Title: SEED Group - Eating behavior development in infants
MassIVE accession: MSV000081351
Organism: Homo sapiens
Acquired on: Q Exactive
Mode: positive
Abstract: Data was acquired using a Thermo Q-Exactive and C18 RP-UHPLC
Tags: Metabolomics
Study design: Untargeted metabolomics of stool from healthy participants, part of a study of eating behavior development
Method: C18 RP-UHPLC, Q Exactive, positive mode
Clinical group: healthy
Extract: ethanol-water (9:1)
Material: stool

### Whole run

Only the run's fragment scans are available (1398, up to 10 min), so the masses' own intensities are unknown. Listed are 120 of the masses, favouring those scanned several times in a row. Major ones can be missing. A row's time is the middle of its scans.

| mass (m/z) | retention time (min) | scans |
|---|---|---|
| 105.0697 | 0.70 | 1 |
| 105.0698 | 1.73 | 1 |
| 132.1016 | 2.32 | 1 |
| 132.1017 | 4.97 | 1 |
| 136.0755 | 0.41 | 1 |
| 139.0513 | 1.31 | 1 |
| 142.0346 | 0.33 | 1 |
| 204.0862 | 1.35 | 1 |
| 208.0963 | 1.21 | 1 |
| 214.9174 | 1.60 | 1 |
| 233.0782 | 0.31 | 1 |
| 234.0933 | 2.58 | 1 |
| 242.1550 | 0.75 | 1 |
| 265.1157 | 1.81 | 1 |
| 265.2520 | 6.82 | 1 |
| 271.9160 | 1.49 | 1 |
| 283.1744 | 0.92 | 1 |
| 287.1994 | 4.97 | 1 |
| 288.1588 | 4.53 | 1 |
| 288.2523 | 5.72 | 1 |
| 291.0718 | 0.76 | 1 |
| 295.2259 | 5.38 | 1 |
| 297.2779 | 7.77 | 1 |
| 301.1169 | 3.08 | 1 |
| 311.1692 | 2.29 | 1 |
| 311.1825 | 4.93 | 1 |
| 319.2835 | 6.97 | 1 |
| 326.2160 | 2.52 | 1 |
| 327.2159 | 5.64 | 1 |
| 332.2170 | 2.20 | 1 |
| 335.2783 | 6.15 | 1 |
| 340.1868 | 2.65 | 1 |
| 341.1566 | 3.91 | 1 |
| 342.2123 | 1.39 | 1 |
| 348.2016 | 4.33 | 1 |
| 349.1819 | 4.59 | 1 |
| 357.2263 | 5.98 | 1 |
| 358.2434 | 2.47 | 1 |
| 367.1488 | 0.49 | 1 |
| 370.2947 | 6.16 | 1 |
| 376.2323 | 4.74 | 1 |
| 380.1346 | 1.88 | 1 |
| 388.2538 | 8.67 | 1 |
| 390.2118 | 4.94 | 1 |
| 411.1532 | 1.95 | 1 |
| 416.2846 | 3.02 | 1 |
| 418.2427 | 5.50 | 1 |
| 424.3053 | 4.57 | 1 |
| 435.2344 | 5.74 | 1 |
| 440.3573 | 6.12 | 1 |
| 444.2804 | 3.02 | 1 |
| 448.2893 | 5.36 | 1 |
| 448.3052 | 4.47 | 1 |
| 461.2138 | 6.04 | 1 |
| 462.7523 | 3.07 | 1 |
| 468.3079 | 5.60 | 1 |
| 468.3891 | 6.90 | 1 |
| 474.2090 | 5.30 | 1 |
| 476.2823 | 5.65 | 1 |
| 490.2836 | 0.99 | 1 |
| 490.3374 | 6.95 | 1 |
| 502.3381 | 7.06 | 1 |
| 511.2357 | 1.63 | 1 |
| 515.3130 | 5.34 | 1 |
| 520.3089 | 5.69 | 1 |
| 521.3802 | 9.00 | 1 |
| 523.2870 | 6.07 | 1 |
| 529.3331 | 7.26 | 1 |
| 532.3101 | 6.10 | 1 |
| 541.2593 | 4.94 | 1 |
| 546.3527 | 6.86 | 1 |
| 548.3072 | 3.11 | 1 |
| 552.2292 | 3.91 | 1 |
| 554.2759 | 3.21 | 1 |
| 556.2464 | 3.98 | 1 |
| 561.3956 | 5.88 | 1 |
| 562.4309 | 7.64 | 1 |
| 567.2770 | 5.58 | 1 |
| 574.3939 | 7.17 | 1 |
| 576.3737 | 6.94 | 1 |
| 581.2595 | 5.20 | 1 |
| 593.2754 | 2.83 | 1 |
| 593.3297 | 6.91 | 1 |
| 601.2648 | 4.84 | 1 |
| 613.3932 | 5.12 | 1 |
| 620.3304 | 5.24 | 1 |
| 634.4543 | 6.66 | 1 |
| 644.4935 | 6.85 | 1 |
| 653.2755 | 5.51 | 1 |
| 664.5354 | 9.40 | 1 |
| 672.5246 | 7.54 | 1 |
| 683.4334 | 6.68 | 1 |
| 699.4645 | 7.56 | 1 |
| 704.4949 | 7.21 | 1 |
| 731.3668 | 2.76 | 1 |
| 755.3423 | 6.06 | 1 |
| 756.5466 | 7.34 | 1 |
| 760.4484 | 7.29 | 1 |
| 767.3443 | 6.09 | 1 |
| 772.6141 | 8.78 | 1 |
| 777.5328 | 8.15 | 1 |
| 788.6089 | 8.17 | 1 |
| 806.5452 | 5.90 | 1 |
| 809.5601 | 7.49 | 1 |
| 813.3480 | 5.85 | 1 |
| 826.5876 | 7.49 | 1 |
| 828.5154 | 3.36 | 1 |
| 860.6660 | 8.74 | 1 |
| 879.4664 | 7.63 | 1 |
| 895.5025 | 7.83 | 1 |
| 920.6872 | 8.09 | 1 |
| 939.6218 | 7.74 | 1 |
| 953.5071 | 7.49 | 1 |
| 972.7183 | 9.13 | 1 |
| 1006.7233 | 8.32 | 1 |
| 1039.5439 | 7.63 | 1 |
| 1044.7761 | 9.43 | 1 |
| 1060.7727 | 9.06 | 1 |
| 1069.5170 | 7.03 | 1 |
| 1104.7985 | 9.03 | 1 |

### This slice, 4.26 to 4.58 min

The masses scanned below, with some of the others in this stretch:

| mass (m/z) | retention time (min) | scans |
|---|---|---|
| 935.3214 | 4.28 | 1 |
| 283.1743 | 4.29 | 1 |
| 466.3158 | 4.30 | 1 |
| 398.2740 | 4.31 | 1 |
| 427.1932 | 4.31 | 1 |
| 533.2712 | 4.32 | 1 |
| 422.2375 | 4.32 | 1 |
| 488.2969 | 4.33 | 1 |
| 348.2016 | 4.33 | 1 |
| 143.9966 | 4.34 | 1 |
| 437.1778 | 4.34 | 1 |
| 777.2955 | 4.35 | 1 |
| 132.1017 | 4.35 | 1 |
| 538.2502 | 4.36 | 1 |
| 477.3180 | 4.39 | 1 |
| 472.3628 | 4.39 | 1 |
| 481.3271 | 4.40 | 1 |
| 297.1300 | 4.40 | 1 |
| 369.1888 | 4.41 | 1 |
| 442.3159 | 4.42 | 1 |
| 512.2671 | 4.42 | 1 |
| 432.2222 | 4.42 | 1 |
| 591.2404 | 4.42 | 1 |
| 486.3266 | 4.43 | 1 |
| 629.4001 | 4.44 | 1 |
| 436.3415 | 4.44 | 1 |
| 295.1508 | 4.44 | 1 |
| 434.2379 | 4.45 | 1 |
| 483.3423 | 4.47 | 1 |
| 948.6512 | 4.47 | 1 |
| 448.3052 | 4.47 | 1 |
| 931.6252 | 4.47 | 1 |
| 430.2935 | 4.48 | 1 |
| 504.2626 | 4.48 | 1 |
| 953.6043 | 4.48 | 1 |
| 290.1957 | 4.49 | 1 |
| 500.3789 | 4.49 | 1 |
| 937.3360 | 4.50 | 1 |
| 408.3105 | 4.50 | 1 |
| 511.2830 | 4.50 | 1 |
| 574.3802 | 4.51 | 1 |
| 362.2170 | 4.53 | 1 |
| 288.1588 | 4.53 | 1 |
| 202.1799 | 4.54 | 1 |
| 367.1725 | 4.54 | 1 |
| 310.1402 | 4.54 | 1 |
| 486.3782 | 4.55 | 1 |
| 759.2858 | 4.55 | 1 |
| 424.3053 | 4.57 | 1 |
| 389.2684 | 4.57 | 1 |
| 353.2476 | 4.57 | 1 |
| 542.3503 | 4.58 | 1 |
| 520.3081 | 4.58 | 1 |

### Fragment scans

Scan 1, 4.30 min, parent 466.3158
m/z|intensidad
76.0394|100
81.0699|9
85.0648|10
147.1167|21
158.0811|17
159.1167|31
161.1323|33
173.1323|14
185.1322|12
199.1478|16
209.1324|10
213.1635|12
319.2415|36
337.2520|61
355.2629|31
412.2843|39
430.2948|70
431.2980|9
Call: [M+H]+ of C26H43NO6; best candidate, uncertain: glycohyocholic acid, CC(CCC(=O)NCC(=O)O)C1CCC2C3C(O)C(O)C4CC(O)CCC4(C)C3CCC12C. Estimated probability 0.69. Class: Steroids and steroid derivatives.
Peak formulas, by exact mass:
- 430.2948 C26H40NO4+ loss of 2 H2O
- 412.2843 C26H38NO3+ loss of 3 H2O
- 355.2629 C24H35O2+
- 337.2520 C24H33O+
- 319.2415 C24H31+
- 213.1635 C16H21+
- 209.1324 C16H17+
- 199.1478 C15H19+
- 185.1322 C14H17+
- 173.1323 C13H17+
- 161.1323 C12H17+
- 159.1167 C12H15+
- 158.0811 C7H12NO3+
- 147.1167 C11H15+
- 85.0648 C5H9O+
- 81.0699 C6H9+
- 76.0394 C2H6NO2+
Structure candidates for C26H43NO6 [M+H]+, most likely first:
- glycohyocholic acid, CC(CCC(=O)NCC(=O)O)C1CCC2C3C(O)C(O)C4CC(O)CCC4(C)C3CCC12C: 0.69
- something else: 0.31

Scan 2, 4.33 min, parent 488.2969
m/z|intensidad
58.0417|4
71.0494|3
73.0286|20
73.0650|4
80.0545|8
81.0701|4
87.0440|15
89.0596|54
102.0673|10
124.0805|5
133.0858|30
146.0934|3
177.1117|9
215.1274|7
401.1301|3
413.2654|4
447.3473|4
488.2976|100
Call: Appears at about the same time as scan 1, and together they fit one molecule, C26H43NO6, as [M+H]+ there and [M+Na]+ here. So this ion is probably C26H43NNaO6+.
Peak formulas, by exact mass:
- 488.2976 precursor
- 413.2654 C24H38NaO4+ loss of C2H5NO2
- 215.1274 C11H19O4+
- 146.0934 C8H13NNa+
- 87.0440 C4H7O2+
- 81.0701 C6H9+
- 73.0650 C4H9O+
- 73.0286 C3H5O2+
- 71.0494 C4H7O+

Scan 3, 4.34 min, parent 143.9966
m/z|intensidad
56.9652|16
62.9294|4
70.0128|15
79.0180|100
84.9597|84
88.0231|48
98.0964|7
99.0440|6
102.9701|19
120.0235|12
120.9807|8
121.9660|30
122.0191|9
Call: Likely inorganic or metal-containing ion. A better scan would help confirm this. Estimated probability 0.78.

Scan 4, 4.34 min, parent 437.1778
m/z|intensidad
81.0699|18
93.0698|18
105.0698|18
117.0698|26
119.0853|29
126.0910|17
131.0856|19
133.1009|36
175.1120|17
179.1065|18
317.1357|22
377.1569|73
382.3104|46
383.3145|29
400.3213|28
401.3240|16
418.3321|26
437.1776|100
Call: Neutral losses: C2H4O2 to 377.1569. Low-mass fragments fit 131.0856 C10H11+, 126.0910 C7H12NO+, 119.0853 C9H11+, 117.0698 C9H9+, 105.0698 C8H9+, 93.0698 C7H9+, 81.0699 C6H9+.

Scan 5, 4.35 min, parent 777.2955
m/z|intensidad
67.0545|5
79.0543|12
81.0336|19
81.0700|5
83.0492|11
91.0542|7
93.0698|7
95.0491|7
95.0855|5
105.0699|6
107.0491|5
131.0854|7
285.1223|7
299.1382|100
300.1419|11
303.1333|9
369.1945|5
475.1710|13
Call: Ion C39H45N4O13+, likely [M+H]+ of C39H44N4O13; structure open. A better scan would help confirm this. Estimated probability 0.72.
Peak formulas, by exact mass:
- 475.1710 C23H27N2O9+
- 369.1945 C25H25N2O+
- 303.1333 C16H19N2O4+
- 299.1382 C17H19N2O3+
- 285.1223 C16H17N2O3+
- 131.0854 C10H11+
- 107.0491 C7H7O+
- 105.0699 C8H9+
- 95.0855 C7H11+
- 95.0491 C6H7O+
- 93.0698 C7H9+
- 91.0542 C7H7+
- 83.0492 C5H7O+
- 81.0700 C6H9+
- 81.0336 C5H5O+
- 79.0543 C6H7+
- 67.0545 C5H7+

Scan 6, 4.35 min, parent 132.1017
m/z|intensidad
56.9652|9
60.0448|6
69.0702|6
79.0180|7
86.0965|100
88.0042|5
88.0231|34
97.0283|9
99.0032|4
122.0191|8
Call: [M+H]+ of C6H13NO2; a weak lead is Leucine, CC(C)CC(N)C(=O)O or something close to it. Estimated probability 0.50. Class: Carboxylic acids and derivatives.
Peak formulas, by exact mass:
- 86.0965 C5H12N+ loss of CH2O2
- 69.0702 C5H9+ loss of CH5NO2
- 60.0448 C2H6NO+ loss of C4H8O

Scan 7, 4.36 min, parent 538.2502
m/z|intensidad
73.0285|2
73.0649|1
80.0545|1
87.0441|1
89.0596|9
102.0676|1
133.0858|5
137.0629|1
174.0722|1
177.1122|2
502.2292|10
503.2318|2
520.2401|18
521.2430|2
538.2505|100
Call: Neutral losses: H2O to 520.2401, 2 H2O to 502.2292. Low-mass fragments fit 89.0596 C4H9O2+, 87.0441 C4H7O2+, 73.0649 C4H9O+, 73.0285 C3H5O2+. Often a marker: 89.0596 (polyethylene glycol unit); isomers are possible.

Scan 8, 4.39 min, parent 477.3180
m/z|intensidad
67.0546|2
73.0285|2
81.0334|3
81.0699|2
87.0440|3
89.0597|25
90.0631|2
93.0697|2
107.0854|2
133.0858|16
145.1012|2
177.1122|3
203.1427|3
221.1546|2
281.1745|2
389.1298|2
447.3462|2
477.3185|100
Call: Low-mass fragments fit 145.1012 C11H13+, 107.0854 C8H11+, 93.0697 C7H9+, 89.0597 C4H9O2+, 87.0440 C4H7O2+, 81.0699 C6H9+, 81.0334 C5H5O+, 73.0285 C3H5O2+, 67.0546 C5H7+. Often a marker: 89.0597 (polyethylene glycol unit); isomers are possible.

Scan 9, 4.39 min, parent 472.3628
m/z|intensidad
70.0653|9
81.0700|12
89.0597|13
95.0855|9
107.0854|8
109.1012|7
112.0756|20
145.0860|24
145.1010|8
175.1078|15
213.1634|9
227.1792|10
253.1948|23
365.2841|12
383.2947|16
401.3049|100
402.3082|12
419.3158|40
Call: Tentative composition C26H50NO6+. Estimated probability 0.88. Class: Steroids and steroid derivatives.
Peak formulas, by exact mass:
- 419.3158 C26H43O4+ loss of 2 H2O + NH3
- 401.3049 C26H41O3+
- 383.2947 C26H39O2+
- 253.1948 C19H25+
- 227.1792 C17H23+
- 213.1634 C16H21+
- 145.1010 C11H13+
- 145.0860 C7H13O3+
- 109.1012 C8H13+
- 107.0854 C8H11+
- 95.0855 C7H11+
- 81.0700 C6H9+

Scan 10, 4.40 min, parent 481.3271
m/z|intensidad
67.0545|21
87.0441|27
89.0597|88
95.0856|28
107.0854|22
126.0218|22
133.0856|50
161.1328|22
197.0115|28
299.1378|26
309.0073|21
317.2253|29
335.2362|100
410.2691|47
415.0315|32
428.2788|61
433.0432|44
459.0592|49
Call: [M+NH4]+ of C26H41NO6; best candidate, uncertain: 7-oxo-glycodeoxycholate, CC(CCC(=O)NCC(=O)O)C1CCC2C3C(=O)CC4CC(O)CCC4(C)C3CC(O)C12C. Estimated probability 0.53. Class: Steroids and steroid derivatives. A better scan would help confirm this.
Peak formulas, by exact mass:
- 428.2788 C26H38NO4+ loss of 2 H2O + NH3
- 410.2691 C26H36NO3+
- 335.2362 C24H31O+
- 317.2253 C24H29+
- 161.1328 C12H17+
- 107.0854 C8H11+
- 95.0856 C7H11+
- 87.0441 C4H7O2+
- 67.0545 C5H7+
Structure candidates for C26H41NO6 [M+NH4]+, most likely first:
- 7-oxo-glycodeoxycholate, CC(CCC(=O)NCC(=O)O)C1CCC2C3C(=O)CC4CC(O)CCC4(C)C3CC(O)C12C: 0.53
- something else: 0.47

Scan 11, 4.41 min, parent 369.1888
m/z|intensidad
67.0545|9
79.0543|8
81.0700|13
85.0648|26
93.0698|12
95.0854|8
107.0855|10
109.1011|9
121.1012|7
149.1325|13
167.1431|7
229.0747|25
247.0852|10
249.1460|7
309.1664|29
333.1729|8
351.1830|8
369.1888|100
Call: Ion C17H30NaO7+, likely [M+Na]+ of C17H30O7; structure open. Estimated probability 0.90.
Peak formulas, by exact mass:
- 369.1888 precursor
- 309.1664 C15H26NaO5+ loss of C2H4O2
- 249.1460 C13H22NaO3+
- 167.1431 C11H19O+
- 149.1325 C11H17+
- 121.1012 C9H13+
- 109.1011 C8H13+
- 107.0855 C8H11+
- 95.0854 C7H11+
- 93.0698 C7H9+
- 85.0648 C5H9O+
- 81.0700 C6H9+
- 79.0543 C6H7+
- 67.0545 C5H7+

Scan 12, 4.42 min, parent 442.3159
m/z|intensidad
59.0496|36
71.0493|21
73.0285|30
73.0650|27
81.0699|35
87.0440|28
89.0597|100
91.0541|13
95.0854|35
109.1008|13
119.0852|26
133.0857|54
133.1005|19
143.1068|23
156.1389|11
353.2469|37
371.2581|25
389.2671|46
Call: Tentative composition C24H44NO6+. Estimated probability 0.79.
Peak formulas, by exact mass:
- 389.2671 C24H37O4+ loss of 2 H2O + NH3
- 371.2581 C24H35O3+
- 353.2469 C24H33O2+
- 156.1389 C9H18NO+
- 143.1068 C8H15O2+
- 119.0852 C9H11+
- 109.1008 C8H13+
- 95.0854 C7H11+
- 91.0541 C7H7+
- 87.0440 C4H7O2+
- 81.0699 C6H9+
- 73.0650 C4H9O+
- 73.0285 C3H5O2+
- 71.0493 C4H7O+
- 59.0496 C3H7O+

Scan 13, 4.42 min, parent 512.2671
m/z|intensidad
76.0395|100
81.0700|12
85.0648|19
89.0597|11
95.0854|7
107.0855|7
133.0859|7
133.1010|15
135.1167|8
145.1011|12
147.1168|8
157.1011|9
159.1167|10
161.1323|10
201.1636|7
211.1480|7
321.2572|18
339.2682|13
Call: Ion C26H42NO7S+, likely [M+H]+ of C26H41NO7S; structure open. Estimated probability 0.72. Class: Steroids and steroid derivatives.
Peak formulas, by exact mass:
- 339.2682 C24H35O+
- 321.2572 C24H33+
- 211.1480 C16H19+
- 201.1636 C15H21+
- 161.1323 C12H17+
- 159.1167 C12H15+
- 157.1011 C12H13+
- 147.1168 C11H15+
- 145.1011 C11H13+
- 135.1167 C10H15+
- 107.0855 C8H11+
- 95.0854 C7H11+
- 85.0648 C5H9O+
- 81.0700 C6H9+
- 76.0395 C2H6NO2+
Structure candidates, most likely first:
- CC(CCC(=O)NCC(=O)O)C1CCC2C3CC=C4CC(OS(=O)(=O)O)CCC4(C)C3CCC12C as [M+H]+: 0.27
- CC(CCC(=O)NCC(=O)O)C1CCC2C3C(O)CC4CC(OS(=O)(=O)O)CCC4(C)C3CCC12C as [M+H-H2O]+: 0.05
- something else: 0.68

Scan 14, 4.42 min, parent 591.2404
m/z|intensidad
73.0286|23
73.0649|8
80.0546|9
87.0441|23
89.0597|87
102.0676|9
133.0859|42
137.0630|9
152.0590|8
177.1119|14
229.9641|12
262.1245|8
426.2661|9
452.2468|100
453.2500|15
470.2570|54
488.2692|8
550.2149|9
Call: Low-mass fragments fit 89.0597 C4H9O2+, 87.0441 C4H7O2+, 73.0649 C4H9O+, 73.0286 C3H5O2+. Often a marker: 89.0597 (polyethylene glycol unit); isomers are possible.

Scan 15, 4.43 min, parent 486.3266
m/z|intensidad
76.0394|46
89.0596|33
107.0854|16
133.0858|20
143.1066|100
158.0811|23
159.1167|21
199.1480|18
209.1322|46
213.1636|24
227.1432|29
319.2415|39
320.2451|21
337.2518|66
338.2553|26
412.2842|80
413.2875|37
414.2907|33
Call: Ion formula C22H48NO10+; adduct and structure open. A better scan would help confirm this. Estimated probability 0.97.
Peak formulas, by exact mass:
- 227.1432 C16H19O+
- 213.1636 C16H21+
- 209.1322 C16H17+
- 199.1480 C15H19+
- 159.1167 C12H15+
- 158.0811 C7H12NO3+
- 143.1066 C8H15O2+
- 107.0854 C8H11+
- 89.0596 C4H9O2+

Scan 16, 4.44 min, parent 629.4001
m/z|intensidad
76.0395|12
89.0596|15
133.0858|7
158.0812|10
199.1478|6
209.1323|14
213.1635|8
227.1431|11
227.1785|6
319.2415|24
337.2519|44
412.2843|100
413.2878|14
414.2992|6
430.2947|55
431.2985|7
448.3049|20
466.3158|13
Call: Low-mass fragments fit 158.0812 C7H12NO3+, 89.0596 C4H9O2+, 76.0395 C2H6NO2+.

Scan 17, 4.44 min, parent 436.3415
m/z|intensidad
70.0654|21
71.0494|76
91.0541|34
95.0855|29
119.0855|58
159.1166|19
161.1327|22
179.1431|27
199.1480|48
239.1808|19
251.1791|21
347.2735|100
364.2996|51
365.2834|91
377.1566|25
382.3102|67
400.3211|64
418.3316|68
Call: Ion C26H46NO4+, likely [M+H]+ of C26H45NO4; structure open. Estimated probability 0.93. Class: Steroids and steroid derivatives.
Peak formulas, by exact mass:
- 418.3316 C26H44NO3+ loss of H2O
- 400.3211 C26H42NO2+ loss of 2 H2O
- 382.3102 C26H40NO+ loss of 3 H2O
- 365.2834 C26H37O+
- 364.2996 C26H38N+
- 347.2735 C26H35+
- 199.1480 C15H19+
- 179.1431 C12H19O+
- 161.1327 C12H17+
- 159.1166 C12H15+
- 119.0855 C9H11+
- 95.0855 C7H11+
- 91.0541 C7H7+
- 71.0494 C4H7O+
- 70.0654 C4H8N+

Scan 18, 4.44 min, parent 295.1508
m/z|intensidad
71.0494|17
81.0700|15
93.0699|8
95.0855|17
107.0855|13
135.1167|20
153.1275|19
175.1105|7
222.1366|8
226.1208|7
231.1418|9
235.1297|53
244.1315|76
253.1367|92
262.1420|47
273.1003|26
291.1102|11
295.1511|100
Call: Ion C14H24NaO5+, likely [M+Na]+ of C14H24O5; structure open.

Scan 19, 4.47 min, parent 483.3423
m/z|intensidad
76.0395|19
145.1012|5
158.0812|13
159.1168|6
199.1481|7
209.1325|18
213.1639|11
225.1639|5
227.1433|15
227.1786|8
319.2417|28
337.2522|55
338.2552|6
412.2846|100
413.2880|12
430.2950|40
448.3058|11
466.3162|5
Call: [M+NH4]+ of glycocholic acid (C26H43NO6); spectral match. CC(CCC(=O)NCC(=O)O)C1CCC2C3C(O)CC4CC(O)CCC4(C)C3CC(O)C12C. Belongs to Lipids and lipid-like molecules > Steroids and steroid derivatives.
Peak formulas, by exact mass:
- 430.2950 C26H40NO4+ loss of 2 H2O + NH3
- 412.2846 C26H38NO3+
- 337.2522 C24H33O+
- 319.2417 C24H31+
- 227.1786 C17H23+
- 227.1433 C16H19O+
- 225.1639 C17H21+
- 213.1639 C16H21+
- 209.1325 C16H17+
- 199.1481 C15H19+
- 159.1168 C12H15+
- 158.0812 C7H12NO3+ (*C(C)CCC(=O)NCC(=O)O)
- 145.1012 C11H13+
- 76.0395 C2H6NO2+

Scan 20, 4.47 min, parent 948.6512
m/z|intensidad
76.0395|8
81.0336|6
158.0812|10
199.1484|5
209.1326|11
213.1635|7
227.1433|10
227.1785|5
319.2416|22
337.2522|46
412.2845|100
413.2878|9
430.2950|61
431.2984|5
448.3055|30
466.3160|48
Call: Appears at about the same time as scan 19, and together they fit one molecule, C26H43NO6, as [M+NH4]+ there and [2M+NH4]+ here. Likely glycocholic acid, CC(CCC(=O)NCC(=O)O)C1CCC2C3C(O)CC4CC(O)CCC4(C)C3CC(O)C12C or a close isomer (C26H43NO6, [2M+NH4]+). Estimated probability 0.82. Class: Steroids and steroid derivatives. This ion alone may not settle the call.
Peak formulas, by exact mass:
- 466.3160 C26H44NO6+
- 448.3055 C26H42NO5+
- 430.2950 C26H40NO4+
- 412.2845 C26H38NO3+
- 337.2522 C24H33O+
- 319.2416 C24H31+
- 227.1785 C17H23+
- 227.1433 C16H19O+
- 213.1635 C16H21+
- 209.1326 C16H17+
- 199.1484 C15H19+
- 158.0812 C7H12NO3+
- 81.0336 C5H5O+
- 76.0395 C2H6NO2+

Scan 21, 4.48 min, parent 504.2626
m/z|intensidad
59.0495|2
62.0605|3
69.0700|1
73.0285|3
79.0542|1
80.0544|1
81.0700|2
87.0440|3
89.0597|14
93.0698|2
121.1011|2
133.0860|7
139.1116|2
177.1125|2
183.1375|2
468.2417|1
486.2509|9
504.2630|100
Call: Ranked ion formulas (unconfirmed): C24H42NO8S+ 0.48. Neutral losses: H2O to 486.2509. Low-mass fragments fit 139.1116 C9H15O+, 121.1011 C9H13+, 93.0698 C7H9+, 89.0597 C4H9O2+, 87.0440 C4H7O2+, 81.0700 C6H9+, 79.0542 C6H7+, 73.0285 C3H5O2+, 69.0700 C5H9+, 62.0605 C2H8NO+, 59.0495 C3H7O+. Often a marker: 89.0597 (polyethylene glycol unit); isomers are possible.

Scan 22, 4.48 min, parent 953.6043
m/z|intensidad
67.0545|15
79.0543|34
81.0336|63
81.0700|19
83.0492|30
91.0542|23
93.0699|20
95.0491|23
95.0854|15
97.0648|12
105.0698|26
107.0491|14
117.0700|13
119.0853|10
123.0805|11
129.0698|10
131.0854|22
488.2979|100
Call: Appears at about the same time as scan 19, and together they fit one molecule, C26H43NO6, as [M+NH4]+ there and [2M+Na]+ here. [2M+Na]+ of C26H43NO6; best candidate, uncertain: glycocholic acid, CC(CCC(=O)NCC(=O)O)C1CCC2C3C(O)CC4CC(O)CCC4(C)C3CC(O)C12C. Estimated probability 0.66. Class: Steroids and steroid derivatives. This ion alone may not settle the call.
Peak formulas, by exact mass:
- 488.2979 C26H43NNaO6+
- 131.0854 C10H11+
- 129.0698 C10H9+
- 123.0805 C8H11O+
- 119.0853 C9H11+
- 117.0700 C9H9+
- 107.0491 C7H7O+
- 105.0698 C8H9+
- 97.0648 C6H9O+
- 95.0854 C7H11+
- 95.0491 C6H7O+
- 93.0699 C7H9+
- 91.0542 C7H7+
- 83.0492 C5H7O+
- 81.0700 C6H9+
- 81.0336 C5H5O+
- 79.0543 C6H7+
- 67.0545 C5H7+

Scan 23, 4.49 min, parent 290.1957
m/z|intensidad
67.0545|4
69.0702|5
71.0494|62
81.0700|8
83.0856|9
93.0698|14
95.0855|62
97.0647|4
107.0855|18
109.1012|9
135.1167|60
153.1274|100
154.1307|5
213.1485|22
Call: Elutes with scan 18, and together they fit one molecule, C14H24O5, as [M+Na]+ there and [M+NH4]+ here. So this ion is probably C14H28NO5+.
Peak formulas, by exact mass:
- 213.1485 C12H21O3+ loss of C2H7NO2
- 153.1274 C10H17O+
- 135.1167 C10H15+
- 109.1012 C8H13+
- 107.0855 C8H11+
- 97.0647 C6H9O+
- 95.0855 C7H11+
- 93.0698 C7H9+
- 83.0856 C6H11+
- 81.0700 C6H9+
- 71.0494 C4H7O+
- 69.0702 C5H9+
- 67.0545 C5H7+

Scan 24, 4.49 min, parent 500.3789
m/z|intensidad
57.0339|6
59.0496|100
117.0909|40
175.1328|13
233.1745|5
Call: [M+NH4]+ of C24H50O9, probably PPG (8), CC(O)COC(C)COC(C)COC(C)COC(C)COC(C)COC(C)COC(C)CO. Estimated probability 0.72. Class: Organooxygen compounds.
Peak formulas, by exact mass:
- 233.1745 C12H25O4+
- 175.1328 C9H19O3+
- 117.0909 C6H13O2+
- 59.0496 C3H7O+
- 57.0339 C3H5O+
Structure candidates for C24H50O9 [M+NH4]+, most likely first:
- PPG (8), CC(O)COC(C)COC(C)COC(C)COC(C)COC(C)COC(C)COC(C)CO: 0.72
- CC(O)COC(C)COC(C)COC(C)COCC(C)OCC(C)OCC(C)OCC(C)O: 0.06
- something else: 0.22

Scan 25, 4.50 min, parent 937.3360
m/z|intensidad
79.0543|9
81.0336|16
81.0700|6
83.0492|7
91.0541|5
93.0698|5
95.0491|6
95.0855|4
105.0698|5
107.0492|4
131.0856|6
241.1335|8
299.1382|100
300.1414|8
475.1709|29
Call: Low-mass fragments fit 131.0856 C10H11+, 105.0698 C8H9+, 95.0491 C6H7O+, 91.0541 C7H7+, 83.0492 C5H7O+, 81.0700 C6H9+, 81.0336 C5H5O+, 79.0543 C6H7+.

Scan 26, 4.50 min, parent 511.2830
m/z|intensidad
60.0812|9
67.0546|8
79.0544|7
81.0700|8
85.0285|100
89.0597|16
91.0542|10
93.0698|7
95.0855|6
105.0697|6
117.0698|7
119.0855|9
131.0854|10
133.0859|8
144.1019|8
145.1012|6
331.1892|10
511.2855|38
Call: Ranked ion formulas (unconfirmed): C26H43N2O6S+ 0.69. Assuming C26H43N2O6S+: fragment formulas: 331.1892 C20H27O4+, 145.1012 C11H13+, 144.1019 C7H14NO2+, 131.0854 C10H11+, 119.0855 C9H11+, 117.0698 C9H9+, 105.0697 C8H9+, 95.0855 C7H11+, 93.0698 C7H9+, 91.0542 C7H7+, 85.0285 C4H5O2+, 81.0700 C6H9+, 79.0544 C6H7+, 67.0546 C5H7+, 60.0812 C3H10N+.

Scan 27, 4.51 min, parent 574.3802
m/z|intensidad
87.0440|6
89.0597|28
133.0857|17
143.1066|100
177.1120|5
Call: [M+NH4]+ of C26H52O12, probably CCCCCC(=O)OCCOCCOCCOCCOCCOCCOCCOCCOCCOCCO. Estimated probability 0.72. Class: Fatty Acyls.
Peak formulas, by exact mass:
- 177.1120 C8H17O4+ (*CCOCCOCCOCCO)
- 143.1066 C8H15O2+ (*CCOC(=O)CCCCC)
- 89.0597 C4H9O2+ (*CCOCCO)
- 87.0440 C4H7O2+
Structure candidates for C26H52O12 [M+NH4]+, most likely first:
- CCCCCC(=O)OCCOCCOCCOCCOCCOCCOCCOCCOCCOCCO: 0.72
- something else: 0.28

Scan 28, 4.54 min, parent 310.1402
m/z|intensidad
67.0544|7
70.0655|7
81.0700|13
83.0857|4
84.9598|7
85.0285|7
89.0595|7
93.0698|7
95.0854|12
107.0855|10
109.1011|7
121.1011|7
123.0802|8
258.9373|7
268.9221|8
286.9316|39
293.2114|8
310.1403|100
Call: Tentative composition C17H21NNaO3+. This ion alone may not settle the call. Estimated probability 0.66.
Peak formulas, by exact mass:
- 310.1403 precursor
- 123.0802 C8H11O+
- 121.1011 C9H13+
- 109.1011 C8H13+
- 107.0855 C8H11+
- 95.0854 C7H11+
- 93.0698 C7H9+
- 85.0285 C4H5O2+
- 83.0857 C6H11+
- 81.0700 C6H9+
- 70.0655 C4H8N+
- 67.0544 C5H7+

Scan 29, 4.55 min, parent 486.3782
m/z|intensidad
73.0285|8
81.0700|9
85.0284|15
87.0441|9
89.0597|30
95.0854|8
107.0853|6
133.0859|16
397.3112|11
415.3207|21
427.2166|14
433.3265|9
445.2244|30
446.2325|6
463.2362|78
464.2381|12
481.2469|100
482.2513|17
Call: Ion C27H52NO6+, likely [M+NH4]+ of C27H48O6; structure open. Much of the strong signal is not assigned to this ion.

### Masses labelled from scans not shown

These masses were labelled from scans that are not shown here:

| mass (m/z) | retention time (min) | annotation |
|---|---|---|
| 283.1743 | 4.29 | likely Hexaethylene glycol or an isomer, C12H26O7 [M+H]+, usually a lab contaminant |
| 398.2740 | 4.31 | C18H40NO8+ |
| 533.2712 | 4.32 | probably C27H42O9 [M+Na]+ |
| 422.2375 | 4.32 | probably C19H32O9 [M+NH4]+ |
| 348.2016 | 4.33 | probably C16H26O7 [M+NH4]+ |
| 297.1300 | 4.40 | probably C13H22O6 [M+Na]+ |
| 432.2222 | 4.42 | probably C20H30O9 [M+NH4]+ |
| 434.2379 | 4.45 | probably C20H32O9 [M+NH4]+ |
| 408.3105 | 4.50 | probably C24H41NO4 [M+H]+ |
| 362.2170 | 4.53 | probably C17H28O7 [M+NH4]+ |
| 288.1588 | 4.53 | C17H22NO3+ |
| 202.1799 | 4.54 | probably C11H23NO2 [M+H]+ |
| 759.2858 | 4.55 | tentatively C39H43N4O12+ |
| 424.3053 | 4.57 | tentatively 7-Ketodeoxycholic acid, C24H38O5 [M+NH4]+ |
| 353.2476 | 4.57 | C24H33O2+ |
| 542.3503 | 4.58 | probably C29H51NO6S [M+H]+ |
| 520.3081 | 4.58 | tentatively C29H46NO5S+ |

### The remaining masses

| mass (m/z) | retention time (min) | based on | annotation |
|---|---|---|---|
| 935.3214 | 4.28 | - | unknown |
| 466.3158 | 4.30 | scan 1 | tentatively glycohyocholic acid, C26H43NO6 [M+H]+ |
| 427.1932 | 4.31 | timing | probably [M+Na]+ of the molecule that gives 422.2375 (C19H32O9) |
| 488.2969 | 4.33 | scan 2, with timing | probably [M+Na]+ of the molecule that gives 466.3158 (tentatively glycohyocholic acid) |
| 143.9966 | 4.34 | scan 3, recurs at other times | probably an inorganic or metal-containing ion (perhaps background, or a peak's tail) |
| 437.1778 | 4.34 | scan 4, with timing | probably [M+Na]+ of the molecule that gives 432.2222 (C20H30O9) |
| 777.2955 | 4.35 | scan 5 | probably C39H44N4O13 [M+H]+ |
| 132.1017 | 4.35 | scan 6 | tentatively Leucine or an isomer, C6H13NO2 [M+H]+ |
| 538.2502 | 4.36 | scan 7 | unknown |
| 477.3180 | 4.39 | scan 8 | unknown |
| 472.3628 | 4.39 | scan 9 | tentatively C26H50NO6+ |
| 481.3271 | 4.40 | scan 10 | tentatively 7-oxo-glycodeoxycholate, C26H41NO6 [M+NH4]+ |
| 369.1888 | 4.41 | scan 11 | probably C17H30O7 [M+Na]+ |
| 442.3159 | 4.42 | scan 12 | tentatively C24H44NO6+ |
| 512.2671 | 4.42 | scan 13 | probably C26H41NO7S [M+H]+ |
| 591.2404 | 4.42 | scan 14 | unknown |
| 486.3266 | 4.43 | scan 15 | probably C22H48NO10+ |
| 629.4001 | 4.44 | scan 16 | unknown |
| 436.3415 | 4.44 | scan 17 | probably C26H45NO4 [M+H]+ |
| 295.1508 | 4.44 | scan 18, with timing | probably [M+Na]+ of the molecule that gives 290.1957 (C14H24O5) |
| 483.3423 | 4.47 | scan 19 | putatively glycocholic acid, C26H43NO6 [M+NH4]+ |
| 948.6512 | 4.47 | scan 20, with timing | probably [2M+NH4]+ of the molecule that gives 483.3423 (putatively glycocholic acid) |
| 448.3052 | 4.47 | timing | probably [M+H-H2O]+ of the molecule that gives 483.3423 (putatively glycocholic acid) |
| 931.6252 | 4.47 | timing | probably [2M+H]+ of the molecule that gives 483.3423 (putatively glycocholic acid) |
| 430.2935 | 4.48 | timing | probably [M+H-2H2O]+ of the molecule that gives 483.3423 (putatively glycocholic acid) |
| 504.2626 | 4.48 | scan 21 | unknown |
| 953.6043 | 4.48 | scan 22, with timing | probably [2M+Na]+ of the molecule that gives 483.3423 (putatively glycocholic acid) |
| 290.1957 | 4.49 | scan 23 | probably C14H24O5 [M+NH4]+ |
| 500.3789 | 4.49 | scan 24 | likely PPG (8), C24H50O9 [M+NH4]+, usually a lab contaminant |
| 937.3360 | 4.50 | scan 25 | unknown |
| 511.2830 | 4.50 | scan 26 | unknown |
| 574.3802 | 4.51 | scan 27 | likely CCCCCC(=O)OCCOCCOCCOCCOCCOCCOCCOCCOCCOCCO, C26H52O12 [M+NH4]+, usually a lab contaminant |
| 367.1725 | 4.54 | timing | probably [M+Na]+ of the molecule that gives 362.2170 (C17H28O7) |
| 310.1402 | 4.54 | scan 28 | tentatively C17H21NNaO3+ |
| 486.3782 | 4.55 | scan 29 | probably C27H48O6 [M+NH4]+ (the spectrum may be mixed) |
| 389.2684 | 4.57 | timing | probably [M+H-H2O]+ of the molecule that gives 424.3053 (tentatively 7-Ketodeoxycholic acid) |

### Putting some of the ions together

- At 4.30 min, 2 masses probably come from one molecule, tentatively glycohyocholic acid (C26H43NO6): 466.3158 [M+H]+ and 488.2969 [M+Na]+.
- At 4.32 min, 2 masses probably come from one molecule, C19H32O9: 422.2375 [M+NH4]+ and 427.1932 [M+Na]+.
- At 4.42 min, 2 masses probably come from one molecule, C20H30O9: 432.2222 [M+NH4]+ and 437.1778 [M+Na]+.
- At 4.47 min, 6 masses probably come from one molecule, putatively glycocholic acid (C26H43NO6): 483.3423 [M+NH4]+, 448.3052 [M+H-H2O]+, 430.2935 [M+H-2H2O]+, 931.6252 [2M+H]+, 953.6043 [2M+Na]+ and 948.6512 [2M+NH4]+.
- At 4.49 min, 2 masses probably come from one molecule, C14H24O5: 290.1957 [M+NH4]+ and 295.1508 [M+Na]+.
- At 4.53 min, 2 masses probably come from one molecule, C17H28O7: 362.2170 [M+NH4]+ and 367.1725 [M+Na]+.
- At 4.57 min, 2 masses probably come from one molecule, tentatively 7-Ketodeoxycholic acid (C24H38O5): 424.3053 [M+NH4]+ and 389.2684 [M+H-H2O]+.